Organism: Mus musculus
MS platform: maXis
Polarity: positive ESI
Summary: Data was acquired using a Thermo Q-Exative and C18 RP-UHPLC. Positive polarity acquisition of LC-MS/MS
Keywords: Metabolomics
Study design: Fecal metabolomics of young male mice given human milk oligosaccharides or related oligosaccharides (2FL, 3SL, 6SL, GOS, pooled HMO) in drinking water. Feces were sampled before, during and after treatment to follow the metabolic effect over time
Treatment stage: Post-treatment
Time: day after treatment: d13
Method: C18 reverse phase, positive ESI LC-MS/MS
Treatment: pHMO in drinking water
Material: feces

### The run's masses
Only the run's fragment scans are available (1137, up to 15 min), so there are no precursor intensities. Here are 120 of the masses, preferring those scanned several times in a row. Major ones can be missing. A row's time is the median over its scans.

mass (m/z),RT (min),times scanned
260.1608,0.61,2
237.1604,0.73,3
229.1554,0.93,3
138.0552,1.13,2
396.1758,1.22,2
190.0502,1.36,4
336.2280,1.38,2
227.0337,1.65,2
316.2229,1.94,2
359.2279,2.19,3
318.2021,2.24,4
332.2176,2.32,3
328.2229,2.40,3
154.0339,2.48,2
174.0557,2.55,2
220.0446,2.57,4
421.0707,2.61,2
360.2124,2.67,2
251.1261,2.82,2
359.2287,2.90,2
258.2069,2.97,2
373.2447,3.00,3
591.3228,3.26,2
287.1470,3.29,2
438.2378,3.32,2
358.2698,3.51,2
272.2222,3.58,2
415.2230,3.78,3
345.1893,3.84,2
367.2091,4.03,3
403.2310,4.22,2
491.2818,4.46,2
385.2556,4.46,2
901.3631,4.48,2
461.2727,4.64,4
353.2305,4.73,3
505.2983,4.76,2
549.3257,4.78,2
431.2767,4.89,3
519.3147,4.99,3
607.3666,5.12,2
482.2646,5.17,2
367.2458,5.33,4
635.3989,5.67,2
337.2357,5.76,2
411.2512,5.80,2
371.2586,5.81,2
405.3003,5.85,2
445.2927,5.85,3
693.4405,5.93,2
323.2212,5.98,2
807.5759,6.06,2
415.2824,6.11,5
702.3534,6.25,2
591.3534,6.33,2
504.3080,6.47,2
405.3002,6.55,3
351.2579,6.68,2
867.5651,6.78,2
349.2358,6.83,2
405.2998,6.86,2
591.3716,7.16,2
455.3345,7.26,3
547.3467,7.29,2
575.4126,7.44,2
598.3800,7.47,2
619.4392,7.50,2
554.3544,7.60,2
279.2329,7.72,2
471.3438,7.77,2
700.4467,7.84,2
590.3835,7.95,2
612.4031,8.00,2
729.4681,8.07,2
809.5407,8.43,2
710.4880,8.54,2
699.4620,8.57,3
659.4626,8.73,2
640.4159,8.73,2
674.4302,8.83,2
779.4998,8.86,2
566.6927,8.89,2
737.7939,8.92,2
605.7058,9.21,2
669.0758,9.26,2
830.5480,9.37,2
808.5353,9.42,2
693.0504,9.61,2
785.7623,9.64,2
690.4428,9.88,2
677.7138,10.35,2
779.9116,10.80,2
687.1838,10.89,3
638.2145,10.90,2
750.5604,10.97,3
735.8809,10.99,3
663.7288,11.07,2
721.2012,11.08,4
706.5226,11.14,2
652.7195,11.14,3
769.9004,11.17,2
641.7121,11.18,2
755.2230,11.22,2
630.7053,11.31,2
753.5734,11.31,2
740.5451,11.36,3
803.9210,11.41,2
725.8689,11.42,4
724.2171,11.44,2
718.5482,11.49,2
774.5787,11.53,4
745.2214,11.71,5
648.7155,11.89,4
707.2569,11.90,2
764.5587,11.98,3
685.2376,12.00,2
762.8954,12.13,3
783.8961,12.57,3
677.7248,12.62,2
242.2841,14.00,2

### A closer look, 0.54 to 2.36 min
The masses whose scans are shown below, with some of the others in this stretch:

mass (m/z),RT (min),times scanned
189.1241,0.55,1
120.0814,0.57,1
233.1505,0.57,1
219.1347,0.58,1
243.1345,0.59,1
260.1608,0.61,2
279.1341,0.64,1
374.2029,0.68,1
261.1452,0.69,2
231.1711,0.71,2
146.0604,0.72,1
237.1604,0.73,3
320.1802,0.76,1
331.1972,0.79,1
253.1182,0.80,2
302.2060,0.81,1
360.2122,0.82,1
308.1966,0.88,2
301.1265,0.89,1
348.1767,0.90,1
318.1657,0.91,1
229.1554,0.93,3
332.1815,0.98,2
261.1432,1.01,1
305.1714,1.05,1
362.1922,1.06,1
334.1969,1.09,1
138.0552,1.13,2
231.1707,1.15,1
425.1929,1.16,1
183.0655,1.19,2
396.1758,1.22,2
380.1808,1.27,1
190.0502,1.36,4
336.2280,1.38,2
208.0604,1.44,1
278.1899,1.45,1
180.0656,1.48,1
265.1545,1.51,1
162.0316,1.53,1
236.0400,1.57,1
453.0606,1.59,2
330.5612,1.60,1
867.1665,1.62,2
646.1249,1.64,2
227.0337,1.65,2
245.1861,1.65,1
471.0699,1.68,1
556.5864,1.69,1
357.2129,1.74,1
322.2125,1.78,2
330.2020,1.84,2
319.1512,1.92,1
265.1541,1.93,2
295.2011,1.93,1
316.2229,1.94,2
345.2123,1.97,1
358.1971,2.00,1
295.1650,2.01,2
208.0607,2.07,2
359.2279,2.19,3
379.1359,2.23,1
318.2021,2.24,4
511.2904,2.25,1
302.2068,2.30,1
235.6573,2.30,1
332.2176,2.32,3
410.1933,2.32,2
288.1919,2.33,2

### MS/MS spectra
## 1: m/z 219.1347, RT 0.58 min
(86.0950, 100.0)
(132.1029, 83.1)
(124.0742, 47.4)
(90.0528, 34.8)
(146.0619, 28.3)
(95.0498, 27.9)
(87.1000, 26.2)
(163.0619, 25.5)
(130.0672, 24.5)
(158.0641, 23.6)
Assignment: Ion formula probably C9H19N2O4+.

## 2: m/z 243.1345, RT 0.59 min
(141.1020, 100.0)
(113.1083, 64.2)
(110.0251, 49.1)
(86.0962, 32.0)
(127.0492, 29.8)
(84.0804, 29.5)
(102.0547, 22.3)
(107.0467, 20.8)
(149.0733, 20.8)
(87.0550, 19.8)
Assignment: Ion formula probably C11H19N2O4+.
Peak formulas, by exact mass:
  141.1020 C7H13N2O+
  127.0492 C5H7N2O2+
  113.1083 C6H13N2+
  102.0547 C4H8NO2+
  87.0550 C3H7N2O+
  86.0962 C5H12N+
  84.0804 C5H10N+

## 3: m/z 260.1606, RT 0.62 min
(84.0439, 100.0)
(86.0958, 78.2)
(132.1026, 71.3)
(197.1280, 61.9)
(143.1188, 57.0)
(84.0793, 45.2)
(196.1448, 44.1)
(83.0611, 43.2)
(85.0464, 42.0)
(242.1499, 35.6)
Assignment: Ion C11H22N3O4+, likely [M+H]+ of C11H21N3O4; structure open. Likely class: Carboxylic acids and derivatives.
Peak formulas, by exact mass:
  242.1499 C11H20N3O3+
  197.1280 C10H17N2O2+
  196.1448 C10H18N3O+
  143.1188 C7H15N2O+
  132.1026 C6H14NO2+
  86.0958 C5H12N+
  84.0439 C4H6NO+
  83.0611 C4H7N2+
Ranked candidates for C11H21N3O4 [M+H]+:
  Gln-Leu, CC(C)CC(NC(=O)C(N)CCC(N)=O)C(=O)O (0.54)
  Gln-Ile, CCC(C)C(NC(=O)C(N)CCC(N)=O)C(=O)O (0.05)
  other (0.41)

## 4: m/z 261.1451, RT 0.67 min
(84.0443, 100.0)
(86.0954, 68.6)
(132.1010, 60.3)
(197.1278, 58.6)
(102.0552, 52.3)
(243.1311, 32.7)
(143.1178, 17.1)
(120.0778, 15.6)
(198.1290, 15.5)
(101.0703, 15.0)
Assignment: Ion C11H21N2O5+, likely [M+H]+ of C11H20N2O5; structure open.
Peak formulas, by exact mass:
  197.1278 C10H17N2O2+
  143.1178 C7H15N2O+
  132.1010 C6H14NO2+
  102.0552 C4H8NO2+
  101.0703 C4H9N2O+
  86.0954 C5H12N+
  84.0443 C4H6NO+
Ranked candidates for C11H20N2O5 [M+H]+:
  Glu-Leu, CC(C)CC(NC(=O)C(N)CCC(=O)O)C(=O)O (0.50)
  glutamylisoleucine, CCC(C)C(NC(=O)C(N)CCC(=O)O)C(=O)O (0.04)
  other (0.46)

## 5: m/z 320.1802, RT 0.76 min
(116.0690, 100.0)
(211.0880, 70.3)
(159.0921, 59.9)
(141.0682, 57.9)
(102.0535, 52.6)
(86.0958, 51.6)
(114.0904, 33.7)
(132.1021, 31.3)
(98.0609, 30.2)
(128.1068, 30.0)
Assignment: Low-mass fragments fit 98.0609 C5H8NO+, 86.0958 C5H12N+. No confident formula. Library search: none.

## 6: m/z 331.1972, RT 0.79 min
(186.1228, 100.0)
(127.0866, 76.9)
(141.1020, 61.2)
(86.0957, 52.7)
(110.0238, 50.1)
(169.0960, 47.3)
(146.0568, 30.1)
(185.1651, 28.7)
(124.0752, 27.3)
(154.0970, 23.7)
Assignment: Tentatively Asn-Val-Val, CC(C)C(NC(=O)C(NC(=O)C(N)CC(N)=O)C(C)C)C(=O)O or a related isomer (C14H26N4O5, [M+H]+). A better scan would help confirm this.
Peak formulas, by exact mass:
  186.1228 C8H16N3O2+
  185.1651 C10H21N2O+
  169.0960 C8H13N2O2+
  154.0970 C7H12N3O+
  146.0568 C4H8N3O3+
  141.1020 C7H13N2O+
  127.0866 C6H11N2O+
  124.0752 C7H10NO+
  110.0238 C5H4NO2+
  86.0957 C5H12N+

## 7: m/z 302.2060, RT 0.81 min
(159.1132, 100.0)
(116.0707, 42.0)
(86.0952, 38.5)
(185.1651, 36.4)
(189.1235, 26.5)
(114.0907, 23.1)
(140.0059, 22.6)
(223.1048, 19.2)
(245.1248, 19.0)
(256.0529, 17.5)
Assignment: Ion formula probably C14H28N3O4+. The call may need more than this one scan.
Peak formulas, by exact mass:
  189.1235 C8H17N2O3+
  185.1651 C10H21N2O+
  159.1132 C7H15N2O2+
  116.0707 C5H10NO2+
  114.0907 C6H12NO+
  86.0952 C5H12N+

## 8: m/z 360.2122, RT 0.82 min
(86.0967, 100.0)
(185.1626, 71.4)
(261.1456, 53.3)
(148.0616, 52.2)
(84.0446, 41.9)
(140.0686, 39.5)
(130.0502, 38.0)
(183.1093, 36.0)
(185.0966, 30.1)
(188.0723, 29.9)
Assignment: Ion formula probably C16H30N3O6+. A better scan would help confirm this.
Peak formulas, by exact mass:
  261.1456 C11H21N2O5+
  185.0966 C13H13O+
  148.0616 C5H10NO4+
  130.0502 C5H8NO3+
  86.0967 C5H12N+
  84.0446 C4H6NO+
Ranked candidates for C16H29N3O6 [M+H]+:
  Leu-Val-Glu, CC(C)CC(N)C(=O)NC(C(=O)NC(CCC(=O)O)C(=O)O)C(C)C (0.08)
  Ile-Val-Glu, CCC(C)C(N)C(=O)NC(C(=O)NC(CCC(=O)O)C(=O)O)C(C)C (0.06)
  Val-Leu-Glu, CC(C)CC(NC(=O)C(N)C(C)C)C(=O)NC(CCC(=O)O)C(=O)O (0.05)
  Val-Ile-Glu, CCC(C)C(NC(=O)C(N)C(C)C)C(=O)NC(CCC(=O)O)C(=O)O (0.04)
  other (0.77)

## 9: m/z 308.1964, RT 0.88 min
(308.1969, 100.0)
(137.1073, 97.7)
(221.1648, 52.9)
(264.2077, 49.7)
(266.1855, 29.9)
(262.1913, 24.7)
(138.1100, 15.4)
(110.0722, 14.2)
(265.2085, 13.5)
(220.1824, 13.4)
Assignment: Ion C16H26N3O3+, likely [M+H]+ of C16H25N3O3; structure open. A better scan would help confirm this.
Peak formulas, by exact mass:
  308.1969 C16H26N3O3+ precursor
  266.1855 C14H24N3O2+
  264.2077 C15H26N3O+
  262.1913 C15H24N3O+
  221.1648 C13H21N2O+
  137.1073 C8H13N2+
  110.0722 C5H8N3+

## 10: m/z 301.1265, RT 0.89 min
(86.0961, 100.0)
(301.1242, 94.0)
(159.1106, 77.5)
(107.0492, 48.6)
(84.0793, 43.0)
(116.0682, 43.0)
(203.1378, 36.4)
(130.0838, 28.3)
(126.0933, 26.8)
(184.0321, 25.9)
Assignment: Low-mass fragments fit 86.0961 C5H12N+. No confident formula. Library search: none.

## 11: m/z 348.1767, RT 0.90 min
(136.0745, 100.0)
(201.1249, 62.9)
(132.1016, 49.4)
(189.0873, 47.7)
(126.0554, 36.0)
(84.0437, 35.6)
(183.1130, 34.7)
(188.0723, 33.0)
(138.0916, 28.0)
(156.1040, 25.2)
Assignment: Ion formula probably C14H26N3O7+. The call may need more than this one scan.
Peak formulas, by exact mass:
  201.1249 C9H17N2O3+
  189.0873 C7H13N2O4+
  183.1130 C9H15N2O2+
  138.0916 C8H12NO+
  136.0745 C8H10NO+
  132.1016 C6H14NO2+
  126.0554 C6H8NO2+
  84.0437 C4H6NO+
Ranked candidates for C14H25N3O7 [M+H]+:
  Thr-Glu-Val, CC(C)C(NC(=O)C(CCC(=O)O)NC(=O)C(N)C(C)O)C(=O)O (0.29)
  other (0.71)

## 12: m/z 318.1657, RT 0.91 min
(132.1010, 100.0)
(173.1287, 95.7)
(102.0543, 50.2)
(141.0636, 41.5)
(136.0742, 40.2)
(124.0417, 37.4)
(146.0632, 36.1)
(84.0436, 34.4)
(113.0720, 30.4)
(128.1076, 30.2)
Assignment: Low-mass fragments fit 113.0720 C5H9N2O+, 102.0543 C4H8NO2+. No confident formula. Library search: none.

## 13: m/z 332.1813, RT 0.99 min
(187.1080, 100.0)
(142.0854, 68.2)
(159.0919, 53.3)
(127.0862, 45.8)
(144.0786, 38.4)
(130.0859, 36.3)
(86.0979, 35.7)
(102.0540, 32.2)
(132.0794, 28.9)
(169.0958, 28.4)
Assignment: Ion C14H26N3O6+, likely [M+H]+ of C14H25N3O6; structure open.
Peak formulas, by exact mass:
  187.1080 C8H15N2O3+
  169.0958 C8H13N2O2+
  159.0919 C10H11N2+
  142.0854 C7H12NO2+
  130.0859 C6H12NO2+
  127.0862 C6H11N2O+
  102.0540 C4H8NO2+

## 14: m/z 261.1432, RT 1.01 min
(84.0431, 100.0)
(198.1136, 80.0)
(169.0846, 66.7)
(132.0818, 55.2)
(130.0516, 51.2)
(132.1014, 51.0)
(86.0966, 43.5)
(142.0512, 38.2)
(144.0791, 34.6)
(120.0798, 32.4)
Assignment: Ion formula probably C11H21N2O5+.
Peak formulas, by exact mass:
  198.1136 C10H16NO3+
  169.0846 C9H13O3+
  132.1014 C6H14NO2+
  132.0818 C9H10N+
  120.0798 C8H10N+
  86.0966 C5H12N+
  84.0431 C4H6NO+
Ranked candidates for C11H20N2O5 [M+H]+:
  gamma-Glu-Ile, CCC(C)C(NC(=O)CCC(N)C(=O)O)C(=O)O (0.23)
  gamma-Glutamylleucine, CC(C)CC(NC(=O)CCC(N)C(=O)O)C(=O)O (0.19)
  other (0.58)

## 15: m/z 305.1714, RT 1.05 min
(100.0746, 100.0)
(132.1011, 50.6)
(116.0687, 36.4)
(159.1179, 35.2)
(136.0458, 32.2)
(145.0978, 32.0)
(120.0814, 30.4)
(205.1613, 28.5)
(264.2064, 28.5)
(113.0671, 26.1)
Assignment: The ion is C13H25N2O6+. A better scan would help confirm this.

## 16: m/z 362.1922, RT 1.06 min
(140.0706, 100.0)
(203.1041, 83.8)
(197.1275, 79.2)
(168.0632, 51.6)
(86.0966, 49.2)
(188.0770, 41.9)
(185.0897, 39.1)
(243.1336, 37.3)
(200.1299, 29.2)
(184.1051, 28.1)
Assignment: Low-mass fragments fit 86.0966 C5H12N+. No confident formula. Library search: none.

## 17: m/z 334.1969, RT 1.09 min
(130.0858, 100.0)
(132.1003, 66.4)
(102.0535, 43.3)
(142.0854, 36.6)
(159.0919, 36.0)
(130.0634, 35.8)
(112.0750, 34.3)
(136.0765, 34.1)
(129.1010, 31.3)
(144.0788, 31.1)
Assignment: Ion formula probably C14H28N3O6+. The call may need more than this one scan.
Peak formulas, by exact mass:
  159.0919 C10H11N2+
  142.0854 C7H12NO2+
  136.0765 C8H10NO+
  130.0858 C6H12NO2+
  129.1010 C6H13N2O+
  112.0750 C6H10NO+
Ranked candidates for C14H27N3O6 [M+H]+:
  Thr-Leu-Thr, CC(C)CC(NC(=O)C(N)C(C)O)C(=O)NC(C(=O)O)C(C)O (0.11)
  Thr-Ile-Thr, CCC(C)C(NC(=O)C(N)C(C)O)C(=O)NC(C(=O)O)C(C)O (0.06)
  other (0.83)

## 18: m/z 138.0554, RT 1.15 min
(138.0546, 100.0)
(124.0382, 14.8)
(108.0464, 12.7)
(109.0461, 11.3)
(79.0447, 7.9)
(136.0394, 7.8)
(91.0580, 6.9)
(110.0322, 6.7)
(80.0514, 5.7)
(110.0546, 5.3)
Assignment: Ion formula probably C7H8NO2+.

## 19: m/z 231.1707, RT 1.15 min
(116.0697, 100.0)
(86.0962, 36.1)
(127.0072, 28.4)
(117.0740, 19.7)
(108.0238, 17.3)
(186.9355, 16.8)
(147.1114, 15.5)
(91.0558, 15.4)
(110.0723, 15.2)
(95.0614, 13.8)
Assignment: Low-mass fragments fit 116.0697 C5H10NO2+, 86.0962 C5H12N+. Candidate ion formulas, none certain: C11H23N2O3+, score 0.17. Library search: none.

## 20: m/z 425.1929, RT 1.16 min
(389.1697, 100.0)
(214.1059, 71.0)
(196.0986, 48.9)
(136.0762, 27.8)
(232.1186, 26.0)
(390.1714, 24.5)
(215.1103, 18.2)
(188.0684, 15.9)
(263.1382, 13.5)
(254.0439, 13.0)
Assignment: Ion C20H29N2O8+, likely [M+H]+ of C20H28N2O8; structure open. A better scan would help confirm this.
Peak formulas, by exact mass:
  389.1697 C20H25N2O6+
  263.1382 C14H19N2O3+
  232.1186 C10H18NO5+
  214.1059 C10H16NO4+
  136.0762 C8H10NO+
Ranked candidates for C20H28N2O8 [M+H]+:
  O=C(O)C(Cc1ccccc1)NC(=O)C1CCCN1CC(=O)C(O)C(O)C(O)CO (in silico) (0.16)
  O=C(O)C(Cc1ccccc1)NC(=O)C1CCCN1CC1(O)OC(CO)C(O)C1O (in silico) (0.06)
  other (0.78)

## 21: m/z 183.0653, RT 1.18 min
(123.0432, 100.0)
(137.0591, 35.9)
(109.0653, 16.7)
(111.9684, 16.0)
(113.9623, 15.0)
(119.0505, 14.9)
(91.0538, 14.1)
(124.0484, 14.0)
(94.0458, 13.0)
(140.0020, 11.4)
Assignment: Ion C9H11O4+, likely [M+H]+ of C9H10O4; structure open.
Peak formulas, by exact mass:
  137.0591 C8H9O2+
  123.0432 C7H7O2+
  109.0653 C7H9O+
  91.0538 C7H7+

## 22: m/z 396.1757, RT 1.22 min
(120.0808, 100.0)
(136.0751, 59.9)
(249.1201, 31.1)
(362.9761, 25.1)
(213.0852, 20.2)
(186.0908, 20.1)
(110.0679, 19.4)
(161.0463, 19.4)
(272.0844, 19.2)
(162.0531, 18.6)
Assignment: Low-mass fragments fit 120.0808 C8H10N+. Candidate ion formulas, none certain: C18H26N3O7+, score 0.10. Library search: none.

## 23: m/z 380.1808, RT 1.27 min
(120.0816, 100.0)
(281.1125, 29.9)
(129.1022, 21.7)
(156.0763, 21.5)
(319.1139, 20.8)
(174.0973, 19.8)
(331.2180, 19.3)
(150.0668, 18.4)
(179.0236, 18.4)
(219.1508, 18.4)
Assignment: Low-mass fragments fit 120.0816 C8H10N+. No confident formula. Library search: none.

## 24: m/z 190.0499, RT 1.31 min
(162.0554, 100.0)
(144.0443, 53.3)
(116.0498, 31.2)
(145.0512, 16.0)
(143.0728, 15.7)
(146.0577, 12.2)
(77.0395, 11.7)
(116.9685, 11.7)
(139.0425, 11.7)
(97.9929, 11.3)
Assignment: Ion C10H8NO3+, likely [M+H]+ of C10H7NO3; structure open.
Peak formulas, by exact mass:
  162.0554 C9H8NO2+
  144.0443 C9H6NO+
  116.0498 C8H6N+
  77.0395 C6H5+

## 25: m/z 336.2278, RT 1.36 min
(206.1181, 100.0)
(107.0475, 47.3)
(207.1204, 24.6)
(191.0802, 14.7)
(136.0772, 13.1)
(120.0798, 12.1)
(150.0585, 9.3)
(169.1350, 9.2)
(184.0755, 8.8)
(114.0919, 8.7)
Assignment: Ion C18H30N3O3+, likely [M+H]+ of C18H29N3O3; structure open. A better scan would help confirm this.
Peak formulas, by exact mass:
  206.1181 C12H16NO2+
  191.0802 C10H11N2O2+
  184.0755 C12H10NO+
  120.0798 C8H10N+
  114.0919 C6H12NO+
Ranked candidates for C18H29N3O3 [M+H]+:
  CC(=O)NCCCCNCCCNC(=O)CCc1ccc(O)cc1 (in silico) (0.20)
  other (0.80)

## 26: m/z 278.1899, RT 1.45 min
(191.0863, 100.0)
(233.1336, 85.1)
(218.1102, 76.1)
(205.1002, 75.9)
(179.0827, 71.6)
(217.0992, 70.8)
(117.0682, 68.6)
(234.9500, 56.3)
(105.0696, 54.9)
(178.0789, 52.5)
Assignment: The ion is C20H24N+. Some main peaks are unassigned, so the spectrum may be mixed.

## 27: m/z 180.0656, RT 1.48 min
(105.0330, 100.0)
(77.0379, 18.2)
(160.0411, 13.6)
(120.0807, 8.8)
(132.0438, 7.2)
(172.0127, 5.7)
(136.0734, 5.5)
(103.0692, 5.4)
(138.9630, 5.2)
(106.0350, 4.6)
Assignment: The ion is C9H10NO3+. Likely class: Benzene and substituted derivatives.
Peak formulas, by exact mass:
  132.0438 C8H6NO+
  105.0330 C7H5O+
  77.0379 C6H5+

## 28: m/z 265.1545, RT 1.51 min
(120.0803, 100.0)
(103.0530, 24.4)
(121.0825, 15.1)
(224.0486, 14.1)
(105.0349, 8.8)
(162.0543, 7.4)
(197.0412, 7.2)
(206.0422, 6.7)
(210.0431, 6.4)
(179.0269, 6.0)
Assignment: Ion C14H21N2O3+, likely [M+H]+ of C14H20N2O3; structure open.
Peak formulas, by exact mass:
  162.0543 C9H8NO2+
  120.0803 C8H10N+
  103.0530 C8H7+

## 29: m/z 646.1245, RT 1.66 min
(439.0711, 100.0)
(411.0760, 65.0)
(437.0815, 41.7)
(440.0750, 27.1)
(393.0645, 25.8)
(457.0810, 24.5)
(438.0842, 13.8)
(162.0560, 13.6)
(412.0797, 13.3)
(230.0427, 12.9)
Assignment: Candidate ion formulas, none certain: C29H28NO14S+, score 0.17. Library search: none.

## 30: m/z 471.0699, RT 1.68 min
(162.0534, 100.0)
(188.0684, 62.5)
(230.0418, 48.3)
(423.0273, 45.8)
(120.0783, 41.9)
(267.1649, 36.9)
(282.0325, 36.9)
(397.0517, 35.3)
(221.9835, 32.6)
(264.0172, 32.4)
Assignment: Candidate ion formulas, none certain: C18H19N2O11S+, score 0.28. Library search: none.

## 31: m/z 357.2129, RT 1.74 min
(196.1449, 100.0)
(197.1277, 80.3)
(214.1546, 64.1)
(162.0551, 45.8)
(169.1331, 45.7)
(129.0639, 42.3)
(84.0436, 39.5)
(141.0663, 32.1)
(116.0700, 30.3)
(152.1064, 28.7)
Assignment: Ion formula probably C16H29N4O5+.
Peak formulas, by exact mass:
  214.1546 C10H20N3O2+
  197.1277 C10H17N2O2+
  196.1449 C10H18N3O+
  169.1331 C9H17N2O+
  162.0551 C9H8NO2+
  152.1064 C9H14NO+
  141.0663 C6H9N2O2+
  116.0700 C5H10NO2+
  84.0436 C4H6NO+
Ranked candidates for C16H28N4O5 [M+H]+:
  Gln-Leu-Pro, CC(C)CC(NC(=O)C(N)CCC(N)=O)C(=O)N1CCCC1C(=O)O (0.13)
  Leu-Gln-Pro, CC(C)CC(N)C(=O)NC(CCC(N)=O)C(=O)N1CCCC1C(=O)O (0.07)
  Gln-Ile-Pro, CCC(C)C(NC(=O)C(N)CCC(N)=O)C(=O)N1CCCC1C(=O)O (0.07)
  Ile-Gln-Pro, CCC(C)C(N)C(=O)NC(CCC(N)=O)C(=O)N1CCCC1C(=O)O (0.04)
  other (0.69)

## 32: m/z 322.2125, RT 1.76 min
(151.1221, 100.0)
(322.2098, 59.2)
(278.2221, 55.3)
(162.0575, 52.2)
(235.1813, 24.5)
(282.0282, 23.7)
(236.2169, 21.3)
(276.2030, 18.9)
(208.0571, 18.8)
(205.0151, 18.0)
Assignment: Ion formula probably C17H28N3O3+. A better scan would help confirm this. Some main peaks are unassigned, so the spectrum may be mixed.

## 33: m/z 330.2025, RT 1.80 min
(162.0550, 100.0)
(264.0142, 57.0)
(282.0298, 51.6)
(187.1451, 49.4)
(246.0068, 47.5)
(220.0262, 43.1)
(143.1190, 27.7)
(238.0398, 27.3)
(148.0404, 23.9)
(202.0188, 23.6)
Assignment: Ion formula probably C15H28N3O5+. The call may need more than this one scan. Some main peaks are unassigned, so the spectrum may be mixed.

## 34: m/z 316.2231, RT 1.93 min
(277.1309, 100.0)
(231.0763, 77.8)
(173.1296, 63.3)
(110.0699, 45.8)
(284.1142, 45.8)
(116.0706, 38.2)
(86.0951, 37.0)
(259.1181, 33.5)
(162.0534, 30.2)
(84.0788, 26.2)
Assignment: Low-mass fragments fit 116.0706 C5H10NO2+, 86.0951 C5H12N+. No confident formula. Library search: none.

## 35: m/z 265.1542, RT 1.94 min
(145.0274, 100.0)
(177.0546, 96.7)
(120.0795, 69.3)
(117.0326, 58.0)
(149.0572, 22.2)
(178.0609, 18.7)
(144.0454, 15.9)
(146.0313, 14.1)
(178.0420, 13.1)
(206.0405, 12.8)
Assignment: Ion C14H21N2O3+, likely [M+H]+ of C14H20N2O3; structure open.
Peak formulas, by exact mass:
  177.0546 C10H9O3+
  145.0274 C9H5O2+
  144.0454 C9H6NO+
  120.0795 C8H10N+
  117.0326 C8H5O+
Ranked candidates for C14H20N2O3 [M+H]+:
  Feruloylputrescine, COc1cc(C=CC(=O)NCCCCN)ccc1O (0.41)
  COc1ccc(C=CC(=O)NCCCCN)cc1O (0.21)
  other (0.38)

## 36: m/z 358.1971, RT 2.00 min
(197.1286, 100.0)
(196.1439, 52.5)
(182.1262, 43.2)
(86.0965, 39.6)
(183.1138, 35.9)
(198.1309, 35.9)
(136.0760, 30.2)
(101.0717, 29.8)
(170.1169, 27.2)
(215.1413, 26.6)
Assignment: Losses from the precursor: C6H10O5 to 196.1439. Low-mass fragments fit 101.0717 C4H9N2O+, 86.0965 C5H12N+. No confident formula. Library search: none.

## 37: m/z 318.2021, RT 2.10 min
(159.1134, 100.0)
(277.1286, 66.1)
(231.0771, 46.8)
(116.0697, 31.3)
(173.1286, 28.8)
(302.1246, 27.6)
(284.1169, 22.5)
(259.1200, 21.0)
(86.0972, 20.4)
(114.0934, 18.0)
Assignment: Ion formula probably C14H28N3O5+. A better scan would help confirm this. Some main peaks are unassigned, so the spectrum may be mixed.

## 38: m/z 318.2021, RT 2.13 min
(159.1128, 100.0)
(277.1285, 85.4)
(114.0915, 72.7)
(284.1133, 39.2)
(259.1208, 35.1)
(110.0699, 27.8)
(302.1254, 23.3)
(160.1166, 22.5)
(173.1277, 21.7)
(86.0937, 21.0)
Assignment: Ion formula probably C14H28N3O5+. A better scan would help confirm this.

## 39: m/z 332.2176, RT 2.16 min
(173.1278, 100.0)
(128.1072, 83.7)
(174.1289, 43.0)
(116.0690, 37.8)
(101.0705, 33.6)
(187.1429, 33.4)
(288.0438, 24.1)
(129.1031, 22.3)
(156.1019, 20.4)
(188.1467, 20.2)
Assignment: Ion C15H30N3O5+, likely [M+H]+ of C15H29N3O5; structure open. A better scan would help confirm this.
Peak formulas, by exact mass:
  187.1429 C9H19N2O2+
  173.1278 C8H17N2O2+
  156.1019 C8H14NO2+
  129.1031 C6H13N2O+
  128.1072 C7H14NO+
  101.0705 C4H9N2O+
Ranked candidates for C15H29N3O5 [M+H]+:
  Thr-Val-Ile, CCC(C)C(NC(=O)C(NC(=O)C(N)C(C)O)C(C)C)C(=O)O (0.17)
  Thr-Val-Leu, CC(C)CC(NC(=O)C(NC(=O)C(N)C(C)O)C(C)C)C(=O)O (0.16)
  other (0.67)

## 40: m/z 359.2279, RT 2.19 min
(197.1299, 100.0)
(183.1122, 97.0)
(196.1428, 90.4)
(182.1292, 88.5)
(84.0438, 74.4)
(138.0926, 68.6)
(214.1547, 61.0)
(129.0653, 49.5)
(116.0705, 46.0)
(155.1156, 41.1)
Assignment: Ion C16H31N4O5+, likely [M+H]+ of C16H30N4O5; structure open. A better scan would help confirm this.
Peak formulas, by exact mass:
  214.1547 C10H20N3O2+
  197.1299 C10H17N2O2+
  196.1428 C10H18N3O+
  183.1122 C9H15N2O2+
  182.1292 C9H16N3O+
  138.0926 C8H12NO+
  129.0653 C5H9N2O2+
  116.0705 C5H10NO2+
  84.0438 C4H6NO+
Ranked candidates for C16H30N4O5 [M+H]+:
  Gln-Leu-Val, CC(C)CC(NC(=O)C(N)CCC(N)=O)C(=O)NC(C(=O)O)C(C)C (0.12)
  Gln-Ile-Val, CCC(C)C(NC(=O)C(N)CCC(N)=O)C(=O)NC(C(=O)O)C(C)C (0.03)
  other (0.85)

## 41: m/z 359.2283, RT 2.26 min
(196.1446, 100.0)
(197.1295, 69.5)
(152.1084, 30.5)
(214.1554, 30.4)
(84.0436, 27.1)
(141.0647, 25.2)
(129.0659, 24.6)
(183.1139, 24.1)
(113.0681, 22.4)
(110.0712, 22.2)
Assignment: Tentatively Gln-Leu-Val, CC(C)CC(NC(=O)C(N)CCC(N)=O)C(=O)NC(C(=O)O)C(C)C or a related isomer (C16H30N4O5, [M+H]+).
Peak formulas, by exact mass:
  214.1554 C10H20N3O2+
  197.1295 C10H17N2O2+
  196.1446 C10H18N3O+
  183.1139 C9H15N2O2+
  141.0647 C6H9N2O2+
  129.0659 C5H9N2O2+
  110.0712 C5H8N3+
  84.0436 C4H6NO+
Ranked candidates for C16H30N4O5 [M+H]+:
  Gln-Leu-Val, CC(C)CC(NC(=O)C(N)CCC(N)=O)C(=O)NC(C(=O)O)C(C)C (0.14)
  Gln-Ile-Val, CCC(C)C(NC(=O)C(N)CCC(N)=O)C(=O)NC(C(=O)O)C(C)C (0.04)
  other (0.82)

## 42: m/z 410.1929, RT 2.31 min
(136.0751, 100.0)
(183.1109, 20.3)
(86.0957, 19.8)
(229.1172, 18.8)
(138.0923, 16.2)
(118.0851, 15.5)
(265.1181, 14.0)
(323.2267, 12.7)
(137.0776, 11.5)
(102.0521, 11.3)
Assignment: Low-mass fragments fit 138.0923 C8H12NO+, 118.0851 C5H12NO2+, 86.0957 C5H12N+. No confident formula. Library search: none.

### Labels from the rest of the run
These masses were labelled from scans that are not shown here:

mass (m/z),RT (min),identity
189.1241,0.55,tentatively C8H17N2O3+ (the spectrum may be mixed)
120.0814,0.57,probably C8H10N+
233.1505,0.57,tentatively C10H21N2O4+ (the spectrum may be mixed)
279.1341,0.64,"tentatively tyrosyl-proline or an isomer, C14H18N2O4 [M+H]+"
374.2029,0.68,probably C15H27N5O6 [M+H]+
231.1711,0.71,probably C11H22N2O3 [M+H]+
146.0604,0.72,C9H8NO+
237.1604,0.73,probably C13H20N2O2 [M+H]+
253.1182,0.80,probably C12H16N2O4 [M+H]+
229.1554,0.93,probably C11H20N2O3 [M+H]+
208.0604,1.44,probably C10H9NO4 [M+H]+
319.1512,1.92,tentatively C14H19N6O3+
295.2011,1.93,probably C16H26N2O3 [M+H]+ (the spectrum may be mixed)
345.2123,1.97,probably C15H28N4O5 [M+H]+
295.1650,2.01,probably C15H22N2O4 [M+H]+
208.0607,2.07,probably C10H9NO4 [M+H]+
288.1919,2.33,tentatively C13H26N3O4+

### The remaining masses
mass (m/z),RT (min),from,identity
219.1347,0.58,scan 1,tentatively C9H19N2O4+
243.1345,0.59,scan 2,tentatively C11H19N2O4+
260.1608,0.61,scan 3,probably C11H21N3O4 [M+H]+
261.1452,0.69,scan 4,probably C11H20N2O5 [M+H]+
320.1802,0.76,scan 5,not assigned
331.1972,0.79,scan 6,"tentatively Asn-Val-Val or an isomer, C14H26N4O5 [M+H]+"
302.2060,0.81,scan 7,tentatively C14H28N3O4+
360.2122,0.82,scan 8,tentatively C16H30N3O6+
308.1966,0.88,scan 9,probably C16H25N3O3 [M+H]+
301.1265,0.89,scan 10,not assigned
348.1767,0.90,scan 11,tentatively C14H26N3O7+
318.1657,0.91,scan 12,not assigned
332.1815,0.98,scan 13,probably C14H25N3O6 [M+H]+
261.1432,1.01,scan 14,tentatively C11H21N2O5+
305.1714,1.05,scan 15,probably C13H25N2O6+
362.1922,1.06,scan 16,not assigned
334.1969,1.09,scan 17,tentatively C14H28N3O6+
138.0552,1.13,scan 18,tentatively C7H8NO2+
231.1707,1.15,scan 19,not assigned
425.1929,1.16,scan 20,probably C20H28N2O8 [M+H]+
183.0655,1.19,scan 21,probably C9H10O4 [M+H]+
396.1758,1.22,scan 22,not assigned
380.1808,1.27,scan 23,not assigned
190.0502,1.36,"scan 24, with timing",probably [M+H-H2O]+ of the molecule that gives 208.0604 (C10H9NO4)
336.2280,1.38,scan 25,probably C18H29N3O3 [M+H]+
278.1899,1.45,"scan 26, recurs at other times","probably C20H24N+ (the spectrum may be mixed) (perhaps background, or a peak's tail)"
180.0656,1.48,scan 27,C9H10NO3+
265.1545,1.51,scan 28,probably C14H20N2O3 [M+H]+
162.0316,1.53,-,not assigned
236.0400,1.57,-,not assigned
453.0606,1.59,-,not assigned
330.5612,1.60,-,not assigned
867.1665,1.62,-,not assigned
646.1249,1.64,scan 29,not assigned
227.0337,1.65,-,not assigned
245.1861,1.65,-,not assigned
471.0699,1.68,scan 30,not assigned
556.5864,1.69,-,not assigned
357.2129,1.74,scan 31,tentatively C16H29N4O5+
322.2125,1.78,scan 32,tentatively C17H28N3O3+ (the spectrum may be mixed)
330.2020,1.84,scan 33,tentatively C15H28N3O5+ (the spectrum may be mixed)
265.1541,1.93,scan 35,probably C14H20N2O3 [M+H]+
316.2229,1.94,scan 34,not assigned
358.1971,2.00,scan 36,not assigned
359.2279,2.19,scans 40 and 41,"tentatively Gln-Leu-Val or an isomer, C16H30N4O5 [M+H]+"
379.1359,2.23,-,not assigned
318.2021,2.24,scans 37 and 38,tentatively C14H28N3O5+ (the spectrum may be mixed)
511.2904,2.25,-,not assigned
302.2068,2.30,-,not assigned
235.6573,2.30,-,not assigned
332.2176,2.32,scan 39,probably C15H29N3O5 [M+H]+
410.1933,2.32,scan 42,not assigned

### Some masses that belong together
- At 1.44 min, 2 masses probably come from one molecule, C10H9NO4: 208.0604 [M+H]+ and 190.0502 [M+H-H2O]+.